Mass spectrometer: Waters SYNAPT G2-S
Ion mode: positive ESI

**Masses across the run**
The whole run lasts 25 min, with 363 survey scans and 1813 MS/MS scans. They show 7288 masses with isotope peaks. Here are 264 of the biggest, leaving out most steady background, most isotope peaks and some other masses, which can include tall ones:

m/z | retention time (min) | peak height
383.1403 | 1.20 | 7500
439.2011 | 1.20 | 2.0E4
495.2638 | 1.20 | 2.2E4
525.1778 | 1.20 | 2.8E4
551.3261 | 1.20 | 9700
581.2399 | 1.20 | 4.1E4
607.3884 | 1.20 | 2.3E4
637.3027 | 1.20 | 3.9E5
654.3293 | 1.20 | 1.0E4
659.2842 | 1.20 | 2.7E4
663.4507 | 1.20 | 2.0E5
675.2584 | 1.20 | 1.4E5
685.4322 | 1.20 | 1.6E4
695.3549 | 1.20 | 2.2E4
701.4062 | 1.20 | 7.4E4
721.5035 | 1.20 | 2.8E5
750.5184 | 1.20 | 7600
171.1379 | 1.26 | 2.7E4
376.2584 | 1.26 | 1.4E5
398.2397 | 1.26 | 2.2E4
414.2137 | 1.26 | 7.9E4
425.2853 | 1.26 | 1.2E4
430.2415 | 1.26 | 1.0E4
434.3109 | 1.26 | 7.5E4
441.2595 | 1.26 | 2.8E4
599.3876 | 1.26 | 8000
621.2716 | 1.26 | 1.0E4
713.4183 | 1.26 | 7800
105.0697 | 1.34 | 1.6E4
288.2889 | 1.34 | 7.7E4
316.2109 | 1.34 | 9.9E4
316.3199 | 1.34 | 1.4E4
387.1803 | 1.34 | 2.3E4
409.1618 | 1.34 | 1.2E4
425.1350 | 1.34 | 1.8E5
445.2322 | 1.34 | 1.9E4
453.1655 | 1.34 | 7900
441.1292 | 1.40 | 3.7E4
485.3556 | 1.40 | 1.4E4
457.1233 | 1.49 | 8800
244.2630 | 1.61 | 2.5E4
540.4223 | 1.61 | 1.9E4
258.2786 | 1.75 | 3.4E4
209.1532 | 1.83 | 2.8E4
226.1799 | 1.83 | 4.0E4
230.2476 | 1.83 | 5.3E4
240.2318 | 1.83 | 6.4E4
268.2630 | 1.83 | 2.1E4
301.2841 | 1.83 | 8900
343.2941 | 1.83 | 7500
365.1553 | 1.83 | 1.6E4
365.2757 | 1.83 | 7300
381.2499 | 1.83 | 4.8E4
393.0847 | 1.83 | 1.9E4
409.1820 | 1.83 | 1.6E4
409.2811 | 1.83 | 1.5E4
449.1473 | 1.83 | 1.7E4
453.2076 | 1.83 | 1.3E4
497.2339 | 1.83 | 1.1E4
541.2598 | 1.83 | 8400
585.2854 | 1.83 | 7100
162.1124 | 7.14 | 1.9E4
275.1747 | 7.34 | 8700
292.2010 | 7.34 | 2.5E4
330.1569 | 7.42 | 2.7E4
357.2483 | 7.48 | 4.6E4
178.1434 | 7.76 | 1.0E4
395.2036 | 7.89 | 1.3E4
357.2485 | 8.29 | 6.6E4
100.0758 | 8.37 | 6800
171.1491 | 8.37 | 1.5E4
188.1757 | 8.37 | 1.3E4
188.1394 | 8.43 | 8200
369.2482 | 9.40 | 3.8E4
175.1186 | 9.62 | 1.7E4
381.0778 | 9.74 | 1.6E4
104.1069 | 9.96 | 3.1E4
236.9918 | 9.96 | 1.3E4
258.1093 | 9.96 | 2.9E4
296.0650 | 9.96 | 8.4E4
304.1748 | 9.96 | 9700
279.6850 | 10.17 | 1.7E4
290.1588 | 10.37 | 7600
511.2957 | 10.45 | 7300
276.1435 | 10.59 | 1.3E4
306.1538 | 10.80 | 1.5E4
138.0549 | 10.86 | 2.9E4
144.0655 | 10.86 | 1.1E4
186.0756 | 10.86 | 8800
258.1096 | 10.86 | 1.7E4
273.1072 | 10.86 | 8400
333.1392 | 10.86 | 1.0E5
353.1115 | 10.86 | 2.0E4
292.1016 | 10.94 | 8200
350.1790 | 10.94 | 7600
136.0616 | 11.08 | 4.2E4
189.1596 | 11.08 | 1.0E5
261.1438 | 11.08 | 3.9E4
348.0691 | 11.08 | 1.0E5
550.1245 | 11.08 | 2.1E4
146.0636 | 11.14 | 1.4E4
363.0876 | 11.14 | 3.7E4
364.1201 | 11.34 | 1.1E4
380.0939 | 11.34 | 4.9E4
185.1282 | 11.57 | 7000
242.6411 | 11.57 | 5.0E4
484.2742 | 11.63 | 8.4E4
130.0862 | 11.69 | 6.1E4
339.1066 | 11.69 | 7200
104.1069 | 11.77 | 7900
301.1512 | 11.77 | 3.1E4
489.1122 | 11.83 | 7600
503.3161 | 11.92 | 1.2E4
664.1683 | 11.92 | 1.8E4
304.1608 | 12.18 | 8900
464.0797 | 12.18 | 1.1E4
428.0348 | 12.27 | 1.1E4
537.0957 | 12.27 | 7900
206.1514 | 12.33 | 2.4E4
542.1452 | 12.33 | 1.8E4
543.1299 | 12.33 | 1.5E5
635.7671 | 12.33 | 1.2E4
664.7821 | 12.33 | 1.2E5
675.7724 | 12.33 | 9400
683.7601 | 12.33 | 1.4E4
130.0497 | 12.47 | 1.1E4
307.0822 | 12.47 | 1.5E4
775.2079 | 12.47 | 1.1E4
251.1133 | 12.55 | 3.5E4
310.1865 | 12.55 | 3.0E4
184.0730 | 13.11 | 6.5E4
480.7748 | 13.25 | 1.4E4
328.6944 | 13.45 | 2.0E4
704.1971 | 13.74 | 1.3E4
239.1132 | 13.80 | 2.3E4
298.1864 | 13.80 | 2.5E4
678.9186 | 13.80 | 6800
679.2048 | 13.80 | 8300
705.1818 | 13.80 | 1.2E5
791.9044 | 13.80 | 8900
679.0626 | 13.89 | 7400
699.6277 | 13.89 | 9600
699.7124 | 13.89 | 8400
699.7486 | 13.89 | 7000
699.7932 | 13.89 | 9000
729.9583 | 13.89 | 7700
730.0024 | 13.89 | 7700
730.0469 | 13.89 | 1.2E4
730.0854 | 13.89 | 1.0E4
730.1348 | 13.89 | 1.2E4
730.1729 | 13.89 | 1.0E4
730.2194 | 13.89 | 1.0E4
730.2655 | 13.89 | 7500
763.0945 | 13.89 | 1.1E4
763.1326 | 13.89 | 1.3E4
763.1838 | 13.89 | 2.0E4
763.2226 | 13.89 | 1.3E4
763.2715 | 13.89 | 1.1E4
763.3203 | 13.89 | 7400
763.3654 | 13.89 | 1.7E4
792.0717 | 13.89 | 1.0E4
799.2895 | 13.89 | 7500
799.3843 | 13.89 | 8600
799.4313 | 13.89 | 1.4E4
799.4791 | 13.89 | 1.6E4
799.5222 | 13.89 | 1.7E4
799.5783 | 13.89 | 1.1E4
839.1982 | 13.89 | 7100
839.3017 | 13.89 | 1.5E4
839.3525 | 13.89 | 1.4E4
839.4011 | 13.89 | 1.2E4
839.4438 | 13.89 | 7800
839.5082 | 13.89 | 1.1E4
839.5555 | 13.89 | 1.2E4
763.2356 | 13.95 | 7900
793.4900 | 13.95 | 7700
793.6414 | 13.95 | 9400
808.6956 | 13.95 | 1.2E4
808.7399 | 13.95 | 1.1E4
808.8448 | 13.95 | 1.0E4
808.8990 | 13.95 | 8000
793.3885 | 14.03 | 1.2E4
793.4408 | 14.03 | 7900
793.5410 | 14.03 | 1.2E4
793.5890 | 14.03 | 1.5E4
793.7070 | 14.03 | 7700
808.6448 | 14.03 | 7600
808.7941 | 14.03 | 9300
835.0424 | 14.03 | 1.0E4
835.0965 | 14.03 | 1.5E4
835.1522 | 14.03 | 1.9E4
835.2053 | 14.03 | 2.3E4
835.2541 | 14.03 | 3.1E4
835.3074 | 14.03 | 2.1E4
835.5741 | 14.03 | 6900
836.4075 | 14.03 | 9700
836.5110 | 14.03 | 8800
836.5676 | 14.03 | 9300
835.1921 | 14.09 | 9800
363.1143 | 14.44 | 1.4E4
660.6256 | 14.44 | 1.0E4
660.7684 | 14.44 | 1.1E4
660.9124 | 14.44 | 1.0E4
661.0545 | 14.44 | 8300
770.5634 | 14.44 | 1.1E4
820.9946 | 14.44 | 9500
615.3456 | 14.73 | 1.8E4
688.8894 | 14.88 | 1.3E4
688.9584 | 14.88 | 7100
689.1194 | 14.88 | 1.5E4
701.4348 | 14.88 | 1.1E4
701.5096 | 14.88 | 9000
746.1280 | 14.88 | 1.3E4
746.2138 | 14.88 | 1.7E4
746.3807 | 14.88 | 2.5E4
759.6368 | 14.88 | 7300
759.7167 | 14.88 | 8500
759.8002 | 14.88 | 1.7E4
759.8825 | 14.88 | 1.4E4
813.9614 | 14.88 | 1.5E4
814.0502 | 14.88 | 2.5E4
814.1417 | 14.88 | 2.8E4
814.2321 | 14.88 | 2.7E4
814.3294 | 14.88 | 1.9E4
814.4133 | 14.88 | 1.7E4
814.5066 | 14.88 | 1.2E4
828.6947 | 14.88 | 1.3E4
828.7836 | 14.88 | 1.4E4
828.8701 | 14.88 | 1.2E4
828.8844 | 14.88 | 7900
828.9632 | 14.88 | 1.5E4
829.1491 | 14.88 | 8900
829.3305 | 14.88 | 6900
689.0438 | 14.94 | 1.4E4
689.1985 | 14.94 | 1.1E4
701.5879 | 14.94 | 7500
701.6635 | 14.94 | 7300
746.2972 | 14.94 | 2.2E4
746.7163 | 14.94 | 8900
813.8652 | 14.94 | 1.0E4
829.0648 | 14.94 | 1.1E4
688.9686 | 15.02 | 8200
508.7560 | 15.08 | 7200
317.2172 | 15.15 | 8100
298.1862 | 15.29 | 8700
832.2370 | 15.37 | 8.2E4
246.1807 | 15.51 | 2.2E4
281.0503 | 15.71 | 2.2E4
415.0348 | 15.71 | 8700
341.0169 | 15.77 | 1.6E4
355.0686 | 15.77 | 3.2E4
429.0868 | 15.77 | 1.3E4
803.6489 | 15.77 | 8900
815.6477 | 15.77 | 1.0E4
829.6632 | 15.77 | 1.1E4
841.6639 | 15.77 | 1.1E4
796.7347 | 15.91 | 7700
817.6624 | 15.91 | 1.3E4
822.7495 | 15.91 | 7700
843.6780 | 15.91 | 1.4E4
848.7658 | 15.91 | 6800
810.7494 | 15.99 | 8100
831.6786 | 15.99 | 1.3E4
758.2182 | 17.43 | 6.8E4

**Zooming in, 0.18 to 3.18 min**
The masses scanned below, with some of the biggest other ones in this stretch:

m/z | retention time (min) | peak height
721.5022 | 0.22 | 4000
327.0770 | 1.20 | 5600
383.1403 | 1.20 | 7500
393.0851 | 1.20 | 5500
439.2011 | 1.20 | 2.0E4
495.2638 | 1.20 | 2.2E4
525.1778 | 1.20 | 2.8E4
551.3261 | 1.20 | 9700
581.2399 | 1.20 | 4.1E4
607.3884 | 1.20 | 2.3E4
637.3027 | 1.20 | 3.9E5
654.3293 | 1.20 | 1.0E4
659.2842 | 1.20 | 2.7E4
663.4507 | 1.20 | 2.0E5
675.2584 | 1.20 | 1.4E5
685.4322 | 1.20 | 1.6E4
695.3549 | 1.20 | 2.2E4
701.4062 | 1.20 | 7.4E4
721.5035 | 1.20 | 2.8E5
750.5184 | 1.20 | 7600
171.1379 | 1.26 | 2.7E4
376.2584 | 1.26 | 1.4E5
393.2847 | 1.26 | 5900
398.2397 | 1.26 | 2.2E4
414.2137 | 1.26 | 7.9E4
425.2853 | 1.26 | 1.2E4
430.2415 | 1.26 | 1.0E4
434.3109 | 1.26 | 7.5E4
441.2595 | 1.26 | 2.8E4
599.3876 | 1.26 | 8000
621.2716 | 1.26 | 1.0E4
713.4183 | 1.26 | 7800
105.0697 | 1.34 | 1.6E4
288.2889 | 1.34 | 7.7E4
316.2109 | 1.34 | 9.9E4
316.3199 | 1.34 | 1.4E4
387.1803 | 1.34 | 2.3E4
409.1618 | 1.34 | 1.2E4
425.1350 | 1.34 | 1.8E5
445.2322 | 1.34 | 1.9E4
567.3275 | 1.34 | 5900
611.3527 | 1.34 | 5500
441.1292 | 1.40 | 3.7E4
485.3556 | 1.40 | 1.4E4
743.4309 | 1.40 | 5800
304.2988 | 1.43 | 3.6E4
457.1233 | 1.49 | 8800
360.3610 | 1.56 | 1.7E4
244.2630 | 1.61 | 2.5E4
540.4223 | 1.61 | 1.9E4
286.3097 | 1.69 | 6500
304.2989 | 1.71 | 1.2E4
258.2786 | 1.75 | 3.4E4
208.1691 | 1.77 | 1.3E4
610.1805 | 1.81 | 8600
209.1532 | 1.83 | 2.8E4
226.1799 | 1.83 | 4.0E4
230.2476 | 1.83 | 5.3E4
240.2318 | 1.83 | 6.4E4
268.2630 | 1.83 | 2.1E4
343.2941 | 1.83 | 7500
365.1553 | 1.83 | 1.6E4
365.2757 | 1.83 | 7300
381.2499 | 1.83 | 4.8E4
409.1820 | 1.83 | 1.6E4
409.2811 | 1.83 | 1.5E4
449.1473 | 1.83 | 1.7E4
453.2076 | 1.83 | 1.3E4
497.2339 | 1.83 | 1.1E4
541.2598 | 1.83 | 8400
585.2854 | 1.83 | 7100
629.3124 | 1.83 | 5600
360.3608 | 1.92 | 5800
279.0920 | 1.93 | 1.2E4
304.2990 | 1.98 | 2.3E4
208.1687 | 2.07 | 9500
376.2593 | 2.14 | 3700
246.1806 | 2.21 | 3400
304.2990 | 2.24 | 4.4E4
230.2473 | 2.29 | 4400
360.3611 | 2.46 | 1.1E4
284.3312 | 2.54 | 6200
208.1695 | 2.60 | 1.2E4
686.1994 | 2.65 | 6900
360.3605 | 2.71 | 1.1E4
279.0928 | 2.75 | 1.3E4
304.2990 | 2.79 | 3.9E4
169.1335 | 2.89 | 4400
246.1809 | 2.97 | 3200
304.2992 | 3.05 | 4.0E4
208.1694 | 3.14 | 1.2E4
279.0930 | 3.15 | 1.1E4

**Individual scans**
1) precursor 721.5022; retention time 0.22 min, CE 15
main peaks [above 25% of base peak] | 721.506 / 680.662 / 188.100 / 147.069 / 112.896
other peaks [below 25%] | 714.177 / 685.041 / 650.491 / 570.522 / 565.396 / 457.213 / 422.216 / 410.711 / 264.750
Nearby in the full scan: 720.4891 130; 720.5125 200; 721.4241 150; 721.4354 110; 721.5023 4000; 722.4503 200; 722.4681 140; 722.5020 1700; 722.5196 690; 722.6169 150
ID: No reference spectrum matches. Formula: undetermined.

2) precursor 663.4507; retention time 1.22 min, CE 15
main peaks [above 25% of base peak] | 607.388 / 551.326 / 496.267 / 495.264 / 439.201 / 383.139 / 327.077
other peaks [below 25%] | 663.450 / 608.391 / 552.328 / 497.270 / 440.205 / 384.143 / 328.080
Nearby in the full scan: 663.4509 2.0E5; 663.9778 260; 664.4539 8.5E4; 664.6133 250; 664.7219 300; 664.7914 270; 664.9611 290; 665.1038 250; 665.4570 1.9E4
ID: Putatively Tris(2,4-di-tert-butylphenyl)phosphate (C42H63O4P, [M+H]+): CC(C)(C)c1ccc(OP(=O)(Oc2ccc(C(C)(C)C)cc2C(C)(C)C)Oc2ccc(C(C)(C)C)cc2C(C)(C)C)c(C(C)(C)C)c1 A positional isomer or stereoisomer could give the same spectrum.
Annotated peaks:
327.077 C18H16O4P+
383.139 C22H24O4P+
439.201 C26H32O4P+
495.264 C30H40O4P+
551.326 C34H48O4P+
663.450 precursor

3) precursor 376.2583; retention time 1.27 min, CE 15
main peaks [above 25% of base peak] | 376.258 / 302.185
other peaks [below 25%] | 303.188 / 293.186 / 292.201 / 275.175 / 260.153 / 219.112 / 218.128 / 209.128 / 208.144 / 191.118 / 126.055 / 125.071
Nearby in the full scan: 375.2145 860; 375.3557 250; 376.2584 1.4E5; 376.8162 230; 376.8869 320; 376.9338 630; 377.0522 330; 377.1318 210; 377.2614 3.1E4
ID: Composition C21H34N3O3+; not identified further.
Annotated peaks:
125.071 C6H9N2O+
126.055 C6H8NO2+
191.118 C11H15N2O+
208.144 C11H18N3O+
209.128 C11H17N2O2+
218.128 C12H16N3O+
219.112 C12H15N2O2+
260.153 C15H20N2O2+•
275.175 C16H23N2O2+
292.201 C16H26N3O2+ loss of C5H8O
293.186 C16H25N2O3+ loss of C5H9N
302.185 C17H24N3O2+ loss of C4H10O
376.258 precursor

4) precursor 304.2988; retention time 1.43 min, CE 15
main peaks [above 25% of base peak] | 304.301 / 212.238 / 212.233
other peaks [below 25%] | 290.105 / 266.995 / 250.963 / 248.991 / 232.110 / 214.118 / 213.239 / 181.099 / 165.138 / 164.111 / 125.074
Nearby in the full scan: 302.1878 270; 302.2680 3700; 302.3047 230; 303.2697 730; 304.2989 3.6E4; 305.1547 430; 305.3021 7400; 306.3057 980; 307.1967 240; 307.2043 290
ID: Tentative composition C21H38N+.

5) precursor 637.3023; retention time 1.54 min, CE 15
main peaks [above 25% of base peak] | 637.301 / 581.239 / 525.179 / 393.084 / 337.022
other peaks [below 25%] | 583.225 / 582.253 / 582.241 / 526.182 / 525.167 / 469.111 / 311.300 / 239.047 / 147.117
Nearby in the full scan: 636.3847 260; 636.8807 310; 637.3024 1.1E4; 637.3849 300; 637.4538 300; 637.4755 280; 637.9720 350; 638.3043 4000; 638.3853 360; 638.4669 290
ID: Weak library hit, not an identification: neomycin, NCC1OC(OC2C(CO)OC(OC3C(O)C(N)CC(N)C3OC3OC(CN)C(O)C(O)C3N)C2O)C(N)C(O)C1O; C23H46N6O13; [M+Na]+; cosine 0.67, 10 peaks. Formula: undetermined. Fragments with one fitting formula: 147.117 C11H15+.

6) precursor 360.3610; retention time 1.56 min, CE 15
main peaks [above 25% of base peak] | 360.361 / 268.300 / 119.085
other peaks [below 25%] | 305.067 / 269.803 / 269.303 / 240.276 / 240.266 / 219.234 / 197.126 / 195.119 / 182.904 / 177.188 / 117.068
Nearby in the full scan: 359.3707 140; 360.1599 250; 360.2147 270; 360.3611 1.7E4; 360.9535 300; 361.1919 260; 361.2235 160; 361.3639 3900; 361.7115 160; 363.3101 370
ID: Composition C25H46N+; not identified further.
Chance of each structure for C25H46N [M]+:
Cetalkonium, CCCCCCCCCCCCCCCC[N+](C)(C)Cc1ccccc1 (10%)
none of these (90%)
Annotated peaks:
119.085 C9H11+
268.300 C18H38N+ loss of C7H8
360.361 precursor

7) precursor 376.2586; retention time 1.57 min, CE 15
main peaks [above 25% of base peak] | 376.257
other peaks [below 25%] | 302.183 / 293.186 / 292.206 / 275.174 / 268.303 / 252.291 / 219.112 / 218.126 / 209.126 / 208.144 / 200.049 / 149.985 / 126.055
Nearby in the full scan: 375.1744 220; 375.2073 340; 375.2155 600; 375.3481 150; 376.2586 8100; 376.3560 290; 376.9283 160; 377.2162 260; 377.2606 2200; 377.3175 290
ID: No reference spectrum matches. Formula: undetermined. Fragments with one fitting formula: 126.055 C6H8NO2+.

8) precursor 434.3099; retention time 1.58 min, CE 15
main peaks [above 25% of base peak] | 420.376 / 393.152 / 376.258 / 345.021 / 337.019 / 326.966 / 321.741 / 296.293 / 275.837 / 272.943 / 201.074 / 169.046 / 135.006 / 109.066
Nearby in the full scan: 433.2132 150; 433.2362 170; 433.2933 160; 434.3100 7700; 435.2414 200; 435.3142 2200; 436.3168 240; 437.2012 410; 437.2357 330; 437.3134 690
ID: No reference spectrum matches. Formula: undetermined.

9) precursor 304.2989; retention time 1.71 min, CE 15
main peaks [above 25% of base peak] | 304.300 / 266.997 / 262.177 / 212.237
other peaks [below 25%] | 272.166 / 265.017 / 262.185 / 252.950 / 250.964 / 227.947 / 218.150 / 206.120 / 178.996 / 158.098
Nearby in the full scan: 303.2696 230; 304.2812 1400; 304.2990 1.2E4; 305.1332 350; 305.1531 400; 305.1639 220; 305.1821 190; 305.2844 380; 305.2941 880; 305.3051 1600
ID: Tentatively Benzododecinium, CCCCCCCCCCCC[N+](C)(C)Cc1ccccc1 or a related isomer (C21H38N, [M]+).

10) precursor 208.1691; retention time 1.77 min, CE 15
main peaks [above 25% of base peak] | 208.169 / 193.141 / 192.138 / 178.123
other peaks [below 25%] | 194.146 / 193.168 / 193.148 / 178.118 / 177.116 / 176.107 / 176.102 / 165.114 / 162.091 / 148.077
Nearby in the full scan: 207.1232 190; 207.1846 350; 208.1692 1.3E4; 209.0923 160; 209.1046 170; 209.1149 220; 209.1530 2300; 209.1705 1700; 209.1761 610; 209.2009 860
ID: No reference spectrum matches. Formula candidates: C13H22NO+, score 0.33.

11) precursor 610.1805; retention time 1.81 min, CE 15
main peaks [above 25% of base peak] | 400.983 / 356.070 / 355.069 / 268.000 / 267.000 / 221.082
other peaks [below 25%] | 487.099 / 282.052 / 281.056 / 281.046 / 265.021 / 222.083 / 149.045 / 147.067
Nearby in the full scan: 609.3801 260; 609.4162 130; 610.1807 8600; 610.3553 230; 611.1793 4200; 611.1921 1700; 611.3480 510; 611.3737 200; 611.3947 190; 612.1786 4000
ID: Likely siloxane background ion. A better scan would help confirm this.

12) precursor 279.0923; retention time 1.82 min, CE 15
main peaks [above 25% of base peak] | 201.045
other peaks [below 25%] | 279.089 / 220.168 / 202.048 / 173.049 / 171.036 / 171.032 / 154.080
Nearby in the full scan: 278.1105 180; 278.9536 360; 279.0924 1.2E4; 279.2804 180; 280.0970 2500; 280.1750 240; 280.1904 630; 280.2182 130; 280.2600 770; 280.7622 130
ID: [M+H]+ of C18H15OP; best candidate, uncertain: Triphenylphosphine oxide, O=P(c1ccccc1)(c1ccccc1)c1ccccc1. A better scan would help confirm this.
Chance of each structure for C18H15OP [M+H]+:
Triphenylphosphine oxide, O=P(c1ccccc1)(c1ccccc1)c1ccccc1 (58%)
2-diphenylphosphanylphenol, Oc1ccccc1P(c1ccccc1)c1ccccc1 (4%)
none of these (38%)
Annotated peaks:
201.045 C12H10OP+ loss of C6H6

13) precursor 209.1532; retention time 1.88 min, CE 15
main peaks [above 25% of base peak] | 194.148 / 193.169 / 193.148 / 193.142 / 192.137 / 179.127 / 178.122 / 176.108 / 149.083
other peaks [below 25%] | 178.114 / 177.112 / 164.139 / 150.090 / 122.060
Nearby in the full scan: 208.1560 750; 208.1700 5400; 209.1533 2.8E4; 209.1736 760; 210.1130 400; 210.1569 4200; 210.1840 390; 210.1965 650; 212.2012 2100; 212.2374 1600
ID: Tentative composition C13H21O2+. This ion alone may not settle the call. Much of the strong signal is not assigned to this ion.

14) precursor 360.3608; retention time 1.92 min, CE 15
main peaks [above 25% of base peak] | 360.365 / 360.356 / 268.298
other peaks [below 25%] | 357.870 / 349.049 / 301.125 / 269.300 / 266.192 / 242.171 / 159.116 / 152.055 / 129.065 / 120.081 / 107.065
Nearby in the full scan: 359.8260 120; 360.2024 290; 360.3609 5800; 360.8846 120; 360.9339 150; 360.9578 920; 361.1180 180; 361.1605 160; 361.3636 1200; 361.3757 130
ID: Tentative composition C25H46N+.

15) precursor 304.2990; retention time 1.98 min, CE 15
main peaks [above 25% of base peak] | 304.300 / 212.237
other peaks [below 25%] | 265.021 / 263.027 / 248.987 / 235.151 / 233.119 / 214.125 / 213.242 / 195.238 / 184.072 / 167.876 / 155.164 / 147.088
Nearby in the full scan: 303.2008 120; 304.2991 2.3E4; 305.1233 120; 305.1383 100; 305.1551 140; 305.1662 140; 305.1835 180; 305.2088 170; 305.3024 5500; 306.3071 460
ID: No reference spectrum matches. Formula candidates: C21H38N+, score 0.13.

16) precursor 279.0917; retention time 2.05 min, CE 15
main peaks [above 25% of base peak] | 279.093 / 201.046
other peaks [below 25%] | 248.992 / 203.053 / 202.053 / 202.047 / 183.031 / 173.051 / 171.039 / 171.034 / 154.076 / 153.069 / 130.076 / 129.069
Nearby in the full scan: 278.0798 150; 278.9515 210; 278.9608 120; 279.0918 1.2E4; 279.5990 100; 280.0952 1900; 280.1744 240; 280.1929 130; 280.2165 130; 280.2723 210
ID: [M+H]+ of C18H15OP; best candidate, uncertain: Triphenylphosphine oxide, O=P(c1ccccc1)(c1ccccc1)c1ccccc1. A better scan would help confirm this.
Chance of each structure for C18H15OP [M+H]+:
Triphenylphosphine oxide, O=P(c1ccccc1)(c1ccccc1)c1ccccc1 (58%)
2-diphenylphosphanylphenol, Oc1ccccc1P(c1ccccc1)c1ccccc1 (5%)
4-diphenylphosphanylphenol, Oc1ccc(P(c2ccccc2)c2ccccc2)cc1 (4%)
none of these (33%)
Annotated peaks:
201.046 C12H10OP+ loss of C6H6
279.093 precursor

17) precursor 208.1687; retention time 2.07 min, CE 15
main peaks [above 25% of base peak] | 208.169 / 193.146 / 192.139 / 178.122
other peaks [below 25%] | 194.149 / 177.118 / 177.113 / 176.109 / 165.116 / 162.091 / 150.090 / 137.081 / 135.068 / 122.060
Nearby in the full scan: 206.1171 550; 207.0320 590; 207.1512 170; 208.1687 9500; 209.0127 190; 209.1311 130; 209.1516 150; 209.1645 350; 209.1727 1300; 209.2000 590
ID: Tentative composition C13H22NO+.
Chance of each structure for C13H21NO [M+H]+:
CC(C)(C)c1ccc(O)c(C(C)(C)C)n1 (in silico) (13%)
none of these (87%)
Annotated peaks:
122.060 C7H8NO+ loss of C6H14
178.122 C11H16NO+ loss of C2H6
192.139 C12H18NO+ loss of CH4
193.146 C12H19NO+•
208.169 precursor

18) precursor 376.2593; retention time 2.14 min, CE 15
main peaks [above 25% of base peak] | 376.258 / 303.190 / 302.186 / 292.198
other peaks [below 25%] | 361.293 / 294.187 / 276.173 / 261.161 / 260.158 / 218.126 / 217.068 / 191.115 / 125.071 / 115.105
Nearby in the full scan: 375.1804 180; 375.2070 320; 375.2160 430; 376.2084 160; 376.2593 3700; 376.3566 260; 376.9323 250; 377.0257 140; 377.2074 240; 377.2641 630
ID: Tentative composition C21H34N3O3+. This spectrum alone may not be enough to confirm it.

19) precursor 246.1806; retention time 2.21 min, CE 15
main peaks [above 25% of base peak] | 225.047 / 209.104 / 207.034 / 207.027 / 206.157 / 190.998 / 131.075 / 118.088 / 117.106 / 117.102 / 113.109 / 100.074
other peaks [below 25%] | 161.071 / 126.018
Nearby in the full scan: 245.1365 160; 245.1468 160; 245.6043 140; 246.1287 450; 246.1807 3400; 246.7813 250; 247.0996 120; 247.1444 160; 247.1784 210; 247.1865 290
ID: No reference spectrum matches. Formula: undetermined. Fragments with one fitting formula: 117.102 C5H13N2O+.

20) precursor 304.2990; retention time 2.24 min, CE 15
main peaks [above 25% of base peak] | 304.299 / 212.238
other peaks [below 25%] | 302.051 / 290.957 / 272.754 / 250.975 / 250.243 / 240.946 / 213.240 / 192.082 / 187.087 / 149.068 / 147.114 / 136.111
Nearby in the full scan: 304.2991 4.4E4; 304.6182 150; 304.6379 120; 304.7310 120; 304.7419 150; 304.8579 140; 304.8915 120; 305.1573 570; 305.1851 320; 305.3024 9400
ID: Tentatively Benzododecinium, CCCCCCCCCCCC[N+](C)(C)Cc1ccccc1 or a related isomer (C21H38N, [M]+).
Annotated peaks:
212.238 C14H30N+ loss of C7H8
304.299 precursor

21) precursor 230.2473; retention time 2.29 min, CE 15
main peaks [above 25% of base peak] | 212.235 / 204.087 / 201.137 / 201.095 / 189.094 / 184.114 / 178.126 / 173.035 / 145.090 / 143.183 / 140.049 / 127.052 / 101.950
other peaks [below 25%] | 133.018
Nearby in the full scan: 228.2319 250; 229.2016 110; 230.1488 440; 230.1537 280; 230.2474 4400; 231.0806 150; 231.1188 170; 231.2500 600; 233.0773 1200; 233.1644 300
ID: Tentative composition C14H32NO+. Much of the strong signal is not assigned to this ion.

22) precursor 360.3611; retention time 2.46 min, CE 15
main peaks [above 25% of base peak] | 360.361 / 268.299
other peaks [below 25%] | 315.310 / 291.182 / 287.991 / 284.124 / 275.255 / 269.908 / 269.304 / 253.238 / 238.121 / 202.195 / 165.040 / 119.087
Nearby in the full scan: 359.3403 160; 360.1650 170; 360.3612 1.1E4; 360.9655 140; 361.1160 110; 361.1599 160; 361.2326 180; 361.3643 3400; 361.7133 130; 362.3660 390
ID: Tentatively Cetalkonium, CCCCCCCCCCCCCCCC[N+](C)(C)Cc1ccccc1 or a related isomer (C25H46N, [M]+). Class: Benzene and substituted derivatives.
Annotated peaks:
268.299 C18H38N+ loss of C7H8
360.361 precursor

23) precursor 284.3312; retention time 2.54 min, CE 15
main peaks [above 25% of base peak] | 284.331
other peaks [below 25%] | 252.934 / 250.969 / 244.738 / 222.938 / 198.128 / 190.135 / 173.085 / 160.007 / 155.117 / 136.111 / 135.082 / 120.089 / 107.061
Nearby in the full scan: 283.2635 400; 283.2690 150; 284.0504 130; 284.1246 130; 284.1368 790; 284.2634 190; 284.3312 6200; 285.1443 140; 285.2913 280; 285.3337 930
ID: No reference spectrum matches. Formula: undetermined.

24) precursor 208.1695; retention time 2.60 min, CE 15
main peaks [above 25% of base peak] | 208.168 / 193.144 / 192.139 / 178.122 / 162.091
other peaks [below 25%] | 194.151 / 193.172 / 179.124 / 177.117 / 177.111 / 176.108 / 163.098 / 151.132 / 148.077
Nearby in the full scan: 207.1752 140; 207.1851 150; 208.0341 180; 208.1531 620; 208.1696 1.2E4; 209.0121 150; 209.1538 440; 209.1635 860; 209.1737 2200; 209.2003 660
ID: Likely formula C13H21NO ([M+H]+, ion C13H22NO+). A better scan would help confirm this.
Annotated peaks:
178.122 C11H16NO+ loss of C2H6
192.139 C12H18NO+ loss of CH4
208.168 precursor

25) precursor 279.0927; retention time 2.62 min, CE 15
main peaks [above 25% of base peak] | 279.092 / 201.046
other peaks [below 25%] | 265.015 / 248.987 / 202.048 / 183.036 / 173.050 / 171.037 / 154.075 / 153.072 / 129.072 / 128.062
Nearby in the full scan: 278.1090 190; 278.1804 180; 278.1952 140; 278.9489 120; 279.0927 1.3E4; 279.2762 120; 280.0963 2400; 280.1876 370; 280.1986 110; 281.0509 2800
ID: Likely Triphenylphosphine oxide, O=P(c1ccccc1)(c1ccccc1)c1ccccc1 (C18H15OP, [M+H]+). A better scan would help confirm this.
Chance of each structure for C18H15OP [M+H]+:
Triphenylphosphine oxide, O=P(c1ccccc1)(c1ccccc1)c1ccccc1 (75%)
none of these (25%)
Annotated peaks:
201.046 C12H10OP+ from *P(=O)(c1ccccc1)c1ccccc1
279.092 precursor

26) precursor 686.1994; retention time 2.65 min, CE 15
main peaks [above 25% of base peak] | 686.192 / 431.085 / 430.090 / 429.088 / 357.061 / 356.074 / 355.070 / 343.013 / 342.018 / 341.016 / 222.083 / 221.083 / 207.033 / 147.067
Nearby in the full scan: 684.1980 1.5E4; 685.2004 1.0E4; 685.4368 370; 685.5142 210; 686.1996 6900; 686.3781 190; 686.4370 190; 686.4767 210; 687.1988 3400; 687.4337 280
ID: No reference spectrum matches. Formula: undetermined. Fragments with one fitting formula: 147.067 C7H7N4+.

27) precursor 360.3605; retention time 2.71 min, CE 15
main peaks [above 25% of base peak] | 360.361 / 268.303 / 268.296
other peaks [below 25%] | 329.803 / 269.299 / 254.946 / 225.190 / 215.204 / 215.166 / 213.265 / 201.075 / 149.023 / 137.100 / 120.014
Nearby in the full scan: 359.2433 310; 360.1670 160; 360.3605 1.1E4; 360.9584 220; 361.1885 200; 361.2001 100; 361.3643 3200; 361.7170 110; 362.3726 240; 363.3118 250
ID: Composition C25H46N+; not identified further. A better scan would help confirm this. Much of the strong signal is not assigned to this ion.

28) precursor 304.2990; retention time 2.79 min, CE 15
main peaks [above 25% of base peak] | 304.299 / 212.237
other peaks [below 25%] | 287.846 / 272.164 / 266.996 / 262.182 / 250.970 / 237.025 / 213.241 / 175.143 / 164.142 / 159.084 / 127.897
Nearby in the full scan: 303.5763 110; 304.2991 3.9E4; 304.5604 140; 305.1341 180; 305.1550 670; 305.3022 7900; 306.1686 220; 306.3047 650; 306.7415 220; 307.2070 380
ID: Tentatively Benzododecinium, CCCCCCCCCCCC[N+](C)(C)Cc1ccccc1 or a related isomer (C21H38N, [M]+).
Annotated peaks:
212.237 C14H30N+ loss of C7H8
304.299 precursor

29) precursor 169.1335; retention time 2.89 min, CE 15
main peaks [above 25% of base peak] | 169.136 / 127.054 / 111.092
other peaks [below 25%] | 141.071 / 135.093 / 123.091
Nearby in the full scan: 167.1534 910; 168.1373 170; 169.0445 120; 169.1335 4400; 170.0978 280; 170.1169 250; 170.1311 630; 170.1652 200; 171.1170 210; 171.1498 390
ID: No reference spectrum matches. Formula: undetermined. Losses from the precursor: C2H6O to 123.091. Fragments with one fitting formula: 123.091 C7H11N2+, 111.092 C6H11N2+.

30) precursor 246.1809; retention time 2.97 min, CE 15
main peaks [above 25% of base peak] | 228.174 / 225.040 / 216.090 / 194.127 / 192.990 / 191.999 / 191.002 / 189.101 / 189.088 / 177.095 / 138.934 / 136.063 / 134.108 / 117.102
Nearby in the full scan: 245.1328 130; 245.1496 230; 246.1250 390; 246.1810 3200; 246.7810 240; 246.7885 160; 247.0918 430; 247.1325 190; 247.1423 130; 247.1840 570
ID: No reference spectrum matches. Formula: undetermined. Fragments with one fitting formula: 117.102 C5H13N2O+.

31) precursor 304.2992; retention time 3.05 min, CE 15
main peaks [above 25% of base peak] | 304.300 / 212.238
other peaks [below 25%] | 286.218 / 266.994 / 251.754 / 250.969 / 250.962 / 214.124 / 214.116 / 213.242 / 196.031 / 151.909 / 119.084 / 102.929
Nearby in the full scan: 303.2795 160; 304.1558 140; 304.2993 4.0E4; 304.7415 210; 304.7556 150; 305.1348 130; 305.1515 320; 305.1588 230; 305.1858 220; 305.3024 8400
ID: Tentatively Benzododecinium, CCCCCCCCCCCC[N+](C)(C)Cc1ccccc1 or a related isomer (C21H38N, [M]+).
Annotated peaks:
212.238 C14H30N+ loss of C7H8
304.300 precursor

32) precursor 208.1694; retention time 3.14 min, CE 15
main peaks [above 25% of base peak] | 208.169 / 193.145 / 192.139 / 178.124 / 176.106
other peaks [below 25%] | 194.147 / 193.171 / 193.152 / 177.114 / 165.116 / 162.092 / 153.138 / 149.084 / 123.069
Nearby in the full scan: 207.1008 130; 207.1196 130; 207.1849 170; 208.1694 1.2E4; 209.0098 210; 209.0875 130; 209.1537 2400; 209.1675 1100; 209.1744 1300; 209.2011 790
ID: Likely formula C13H21NO ([M+H]+, ion C13H22NO+). A better scan would help confirm this.
Annotated peaks:
178.124 C11H16NO+ loss of C2H6
192.139 C12H18NO+ loss of CH4
208.169 precursor

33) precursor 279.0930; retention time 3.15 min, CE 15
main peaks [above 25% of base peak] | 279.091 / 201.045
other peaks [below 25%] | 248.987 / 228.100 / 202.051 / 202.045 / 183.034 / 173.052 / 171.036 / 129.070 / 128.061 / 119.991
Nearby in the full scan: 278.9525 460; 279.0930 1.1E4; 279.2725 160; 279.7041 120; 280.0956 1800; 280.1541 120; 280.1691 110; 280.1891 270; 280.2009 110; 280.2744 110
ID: Likely Triphenylphosphine oxide, O=P(c1ccccc1)(c1ccccc1)c1ccccc1 (C18H15OP, [M+H]+).
Chance of each structure for C18H15OP [M+H]+:
Triphenylphosphine oxide, O=P(c1ccccc1)(c1ccccc1)c1ccccc1 (71%)
none of these (29%)
Annotated peaks:
201.045 C12H10OP+ from *P(=O)(c1ccccc1)c1ccccc1
279.091 precursor

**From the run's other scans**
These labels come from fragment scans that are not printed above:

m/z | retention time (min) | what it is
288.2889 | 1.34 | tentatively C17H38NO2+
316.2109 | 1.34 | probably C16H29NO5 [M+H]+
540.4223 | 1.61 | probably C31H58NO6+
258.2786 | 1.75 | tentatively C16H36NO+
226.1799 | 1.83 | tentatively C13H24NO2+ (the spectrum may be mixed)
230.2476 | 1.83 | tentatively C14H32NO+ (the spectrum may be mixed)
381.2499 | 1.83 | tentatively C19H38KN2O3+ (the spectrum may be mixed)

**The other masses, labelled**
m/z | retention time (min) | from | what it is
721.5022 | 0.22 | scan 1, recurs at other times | no label (perhaps background, or a peak's tail)
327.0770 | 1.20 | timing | probably an in-source fragment of the molecule that gives 663.4507 (putatively Tris(2,4-di-tert-butylphenyl)phosphate), usually a lab contaminant
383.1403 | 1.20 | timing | probably an in-source fragment of the molecule that gives 663.4507 (putatively Tris(2,4-di-tert-butylphenyl)phosphate), usually a lab contaminant
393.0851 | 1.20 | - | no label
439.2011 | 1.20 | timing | probably an in-source fragment of the molecule that gives 663.4507 (putatively Tris(2,4-di-tert-butylphenyl)phosphate), usually a lab contaminant
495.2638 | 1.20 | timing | probably an in-source fragment of the molecule that gives 663.4507 (putatively Tris(2,4-di-tert-butylphenyl)phosphate), usually a lab contaminant
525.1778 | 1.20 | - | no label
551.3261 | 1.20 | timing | probably an in-source fragment of the molecule that gives 663.4507 (putatively Tris(2,4-di-tert-butylphenyl)phosphate), usually a lab contaminant
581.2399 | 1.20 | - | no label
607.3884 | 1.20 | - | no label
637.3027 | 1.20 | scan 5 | no label
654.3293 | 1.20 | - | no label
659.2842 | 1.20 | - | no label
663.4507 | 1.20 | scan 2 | putatively Tris(2,4-di-tert-butylphenyl)phosphate, C42H63O4P [M+H]+, usually a lab contaminant
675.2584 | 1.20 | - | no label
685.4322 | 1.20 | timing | probably [M+Na]+ of the molecule that gives 663.4507 (putatively Tris(2,4-di-tert-butylphenyl)phosphate), usually a lab contaminant
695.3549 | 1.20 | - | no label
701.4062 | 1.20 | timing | probably [M+K]+ of the molecule that gives 663.4507 (putatively Tris(2,4-di-tert-butylphenyl)phosphate), usually a lab contaminant
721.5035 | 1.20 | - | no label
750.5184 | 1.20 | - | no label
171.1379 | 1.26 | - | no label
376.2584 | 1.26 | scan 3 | C21H34N3O3+, which with 398.2397, 393.2847 and 414.2137 fits [M+H]+ of C21H33N3O3
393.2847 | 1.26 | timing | probably [M+NH4]+ of the molecule that gives 376.2584 (C21H33N3O3)
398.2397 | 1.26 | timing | probably [M+Na]+ of the molecule that gives 376.2584 (C21H33N3O3)
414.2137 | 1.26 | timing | probably [M+K]+ of the molecule that gives 376.2584 (C21H33N3O3)
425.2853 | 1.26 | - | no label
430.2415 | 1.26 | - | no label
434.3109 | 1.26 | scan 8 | no label
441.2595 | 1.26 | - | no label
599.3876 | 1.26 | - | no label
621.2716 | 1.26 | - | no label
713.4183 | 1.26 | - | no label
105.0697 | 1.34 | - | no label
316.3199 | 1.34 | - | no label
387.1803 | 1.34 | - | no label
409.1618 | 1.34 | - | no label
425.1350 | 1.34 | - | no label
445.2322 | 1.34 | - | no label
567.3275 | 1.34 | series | likely an ethoxylated polymer, in a series with steps of C2H4O
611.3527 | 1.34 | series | likely an ethoxylated polymer, in a series with steps of C2H4O
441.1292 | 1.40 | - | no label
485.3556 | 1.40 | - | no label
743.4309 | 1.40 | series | likely an ethoxylated polymer, in a series with steps of C2H4O
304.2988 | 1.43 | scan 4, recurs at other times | tentatively C21H38N+ (perhaps background, or a peak's tail)
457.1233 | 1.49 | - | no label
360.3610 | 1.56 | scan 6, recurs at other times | C25H46N+ (perhaps background, or a peak's tail)
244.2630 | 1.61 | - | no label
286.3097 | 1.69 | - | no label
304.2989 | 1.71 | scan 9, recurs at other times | tentatively Benzododecinium or an isomer, C21H38N [M]+, usually a lab contaminant (perhaps background, or a peak's tail)
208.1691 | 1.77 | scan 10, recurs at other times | no label (perhaps background, or a peak's tail)
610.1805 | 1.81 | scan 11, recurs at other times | probably a siloxane background ion (perhaps background, or a peak's tail)
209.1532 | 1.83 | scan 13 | tentatively C13H21O2+ (the spectrum may be mixed)
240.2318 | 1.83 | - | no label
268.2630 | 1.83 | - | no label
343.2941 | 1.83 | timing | probably [M+H]+ of the molecule that gives 381.2499 (tentatively C19H38N2O3)
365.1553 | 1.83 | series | likely an ethoxylated polymer, in a series with steps of C2H4O
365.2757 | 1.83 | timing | probably [M+Na]+ of the molecule that gives 381.2499 (tentatively C19H38N2O3)
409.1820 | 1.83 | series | likely an ethoxylated polymer, in a series with steps of C2H4O
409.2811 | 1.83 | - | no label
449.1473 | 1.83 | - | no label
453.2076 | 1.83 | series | likely an ethoxylated polymer, in a series with steps of C2H4O
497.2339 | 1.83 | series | likely an ethoxylated polymer, in a series with steps of C2H4O
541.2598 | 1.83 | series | likely an ethoxylated polymer, in a series with steps of C2H4O
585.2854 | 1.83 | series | likely an ethoxylated polymer, in a series with steps of C2H4O
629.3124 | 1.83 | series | likely an ethoxylated polymer, in a series with steps of C2H4O
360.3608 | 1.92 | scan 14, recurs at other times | tentatively C25H46N+ (perhaps background, or a peak's tail)
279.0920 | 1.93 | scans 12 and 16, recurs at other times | tentatively Triphenylphosphine oxide, C18H15OP [M+H]+, usually a lab contaminant (perhaps background, or a peak's tail)
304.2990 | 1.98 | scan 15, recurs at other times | no label (perhaps background, or a peak's tail)
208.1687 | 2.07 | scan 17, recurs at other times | tentatively C13H22NO+ (perhaps background, or a peak's tail)
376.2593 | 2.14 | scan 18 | tentatively C21H34N3O3+
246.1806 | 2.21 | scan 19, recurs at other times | no label (perhaps background, or a peak's tail)
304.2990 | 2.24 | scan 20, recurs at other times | tentatively Benzododecinium or an isomer, C21H38N [M]+, usually a lab contaminant (perhaps background, or a peak's tail)
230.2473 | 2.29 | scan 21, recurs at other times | tentatively C14H32NO+ (the spectrum may be mixed) (perhaps background, or a peak's tail)
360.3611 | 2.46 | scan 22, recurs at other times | tentatively Cetalkonium or an isomer, C25H46N [M]+, usually a lab contaminant (perhaps background, or a peak's tail)
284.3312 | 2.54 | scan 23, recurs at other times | no label (perhaps background, or a peak's tail)
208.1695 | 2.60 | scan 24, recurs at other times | probably C13H21NO [M+H]+ (perhaps background, or a peak's tail)
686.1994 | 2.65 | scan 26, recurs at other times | no label (perhaps background, or a peak's tail)
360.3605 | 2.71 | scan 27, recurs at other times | probably C25H46N+ (the spectrum may be mixed) (perhaps background, or a peak's tail)
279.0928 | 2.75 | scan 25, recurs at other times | likely Triphenylphosphine oxide, C18H15OP [M+H]+, usually a lab contaminant (perhaps background, or a peak's tail)
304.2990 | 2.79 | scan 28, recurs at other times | tentatively Benzododecinium or an isomer, C21H38N [M]+, usually a lab contaminant (perhaps background, or a peak's tail)
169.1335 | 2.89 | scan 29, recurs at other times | no label (perhaps background, or a peak's tail)
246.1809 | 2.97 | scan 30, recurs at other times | no label (perhaps background, or a peak's tail)
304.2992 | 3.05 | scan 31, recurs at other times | tentatively Benzododecinium or an isomer, C21H38N [M]+, usually a lab contaminant (perhaps background, or a peak's tail)
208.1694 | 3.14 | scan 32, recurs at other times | probably C13H21NO [M+H]+ (perhaps background, or a peak's tail)
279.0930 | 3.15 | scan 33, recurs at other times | likely Triphenylphosphine oxide, C18H15OP [M+H]+, usually a lab contaminant (perhaps background, or a peak's tail)

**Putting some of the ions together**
- At 1.20 min, 8 masses probably come from one molecule, putatively Tris(2,4-di-tert-butylphenyl)phosphate (C42H63O4P), usually a lab contaminant: 663.4507 [M+H]+, 685.4322 [M+Na]+, 701.4062 [M+K]+, 327.0770 fragment, 383.1403 fragment, 439.2011 fragment, 495.2638 fragment and 551.3261 fragment.
- At 1.26 min, 4 masses probably come from one molecule, C21H33N3O3: 376.2584 [M+H]+, 398.2397 [M+Na]+, 393.2847 [M+NH4]+ and 414.2137 [M+K]+.
- At 1.83 min, 3 masses probably come from one molecule, C19H38N2O3: 381.2499 [M+K]+, 343.2941 [M+H]+ and 365.2757 [M+Na]+.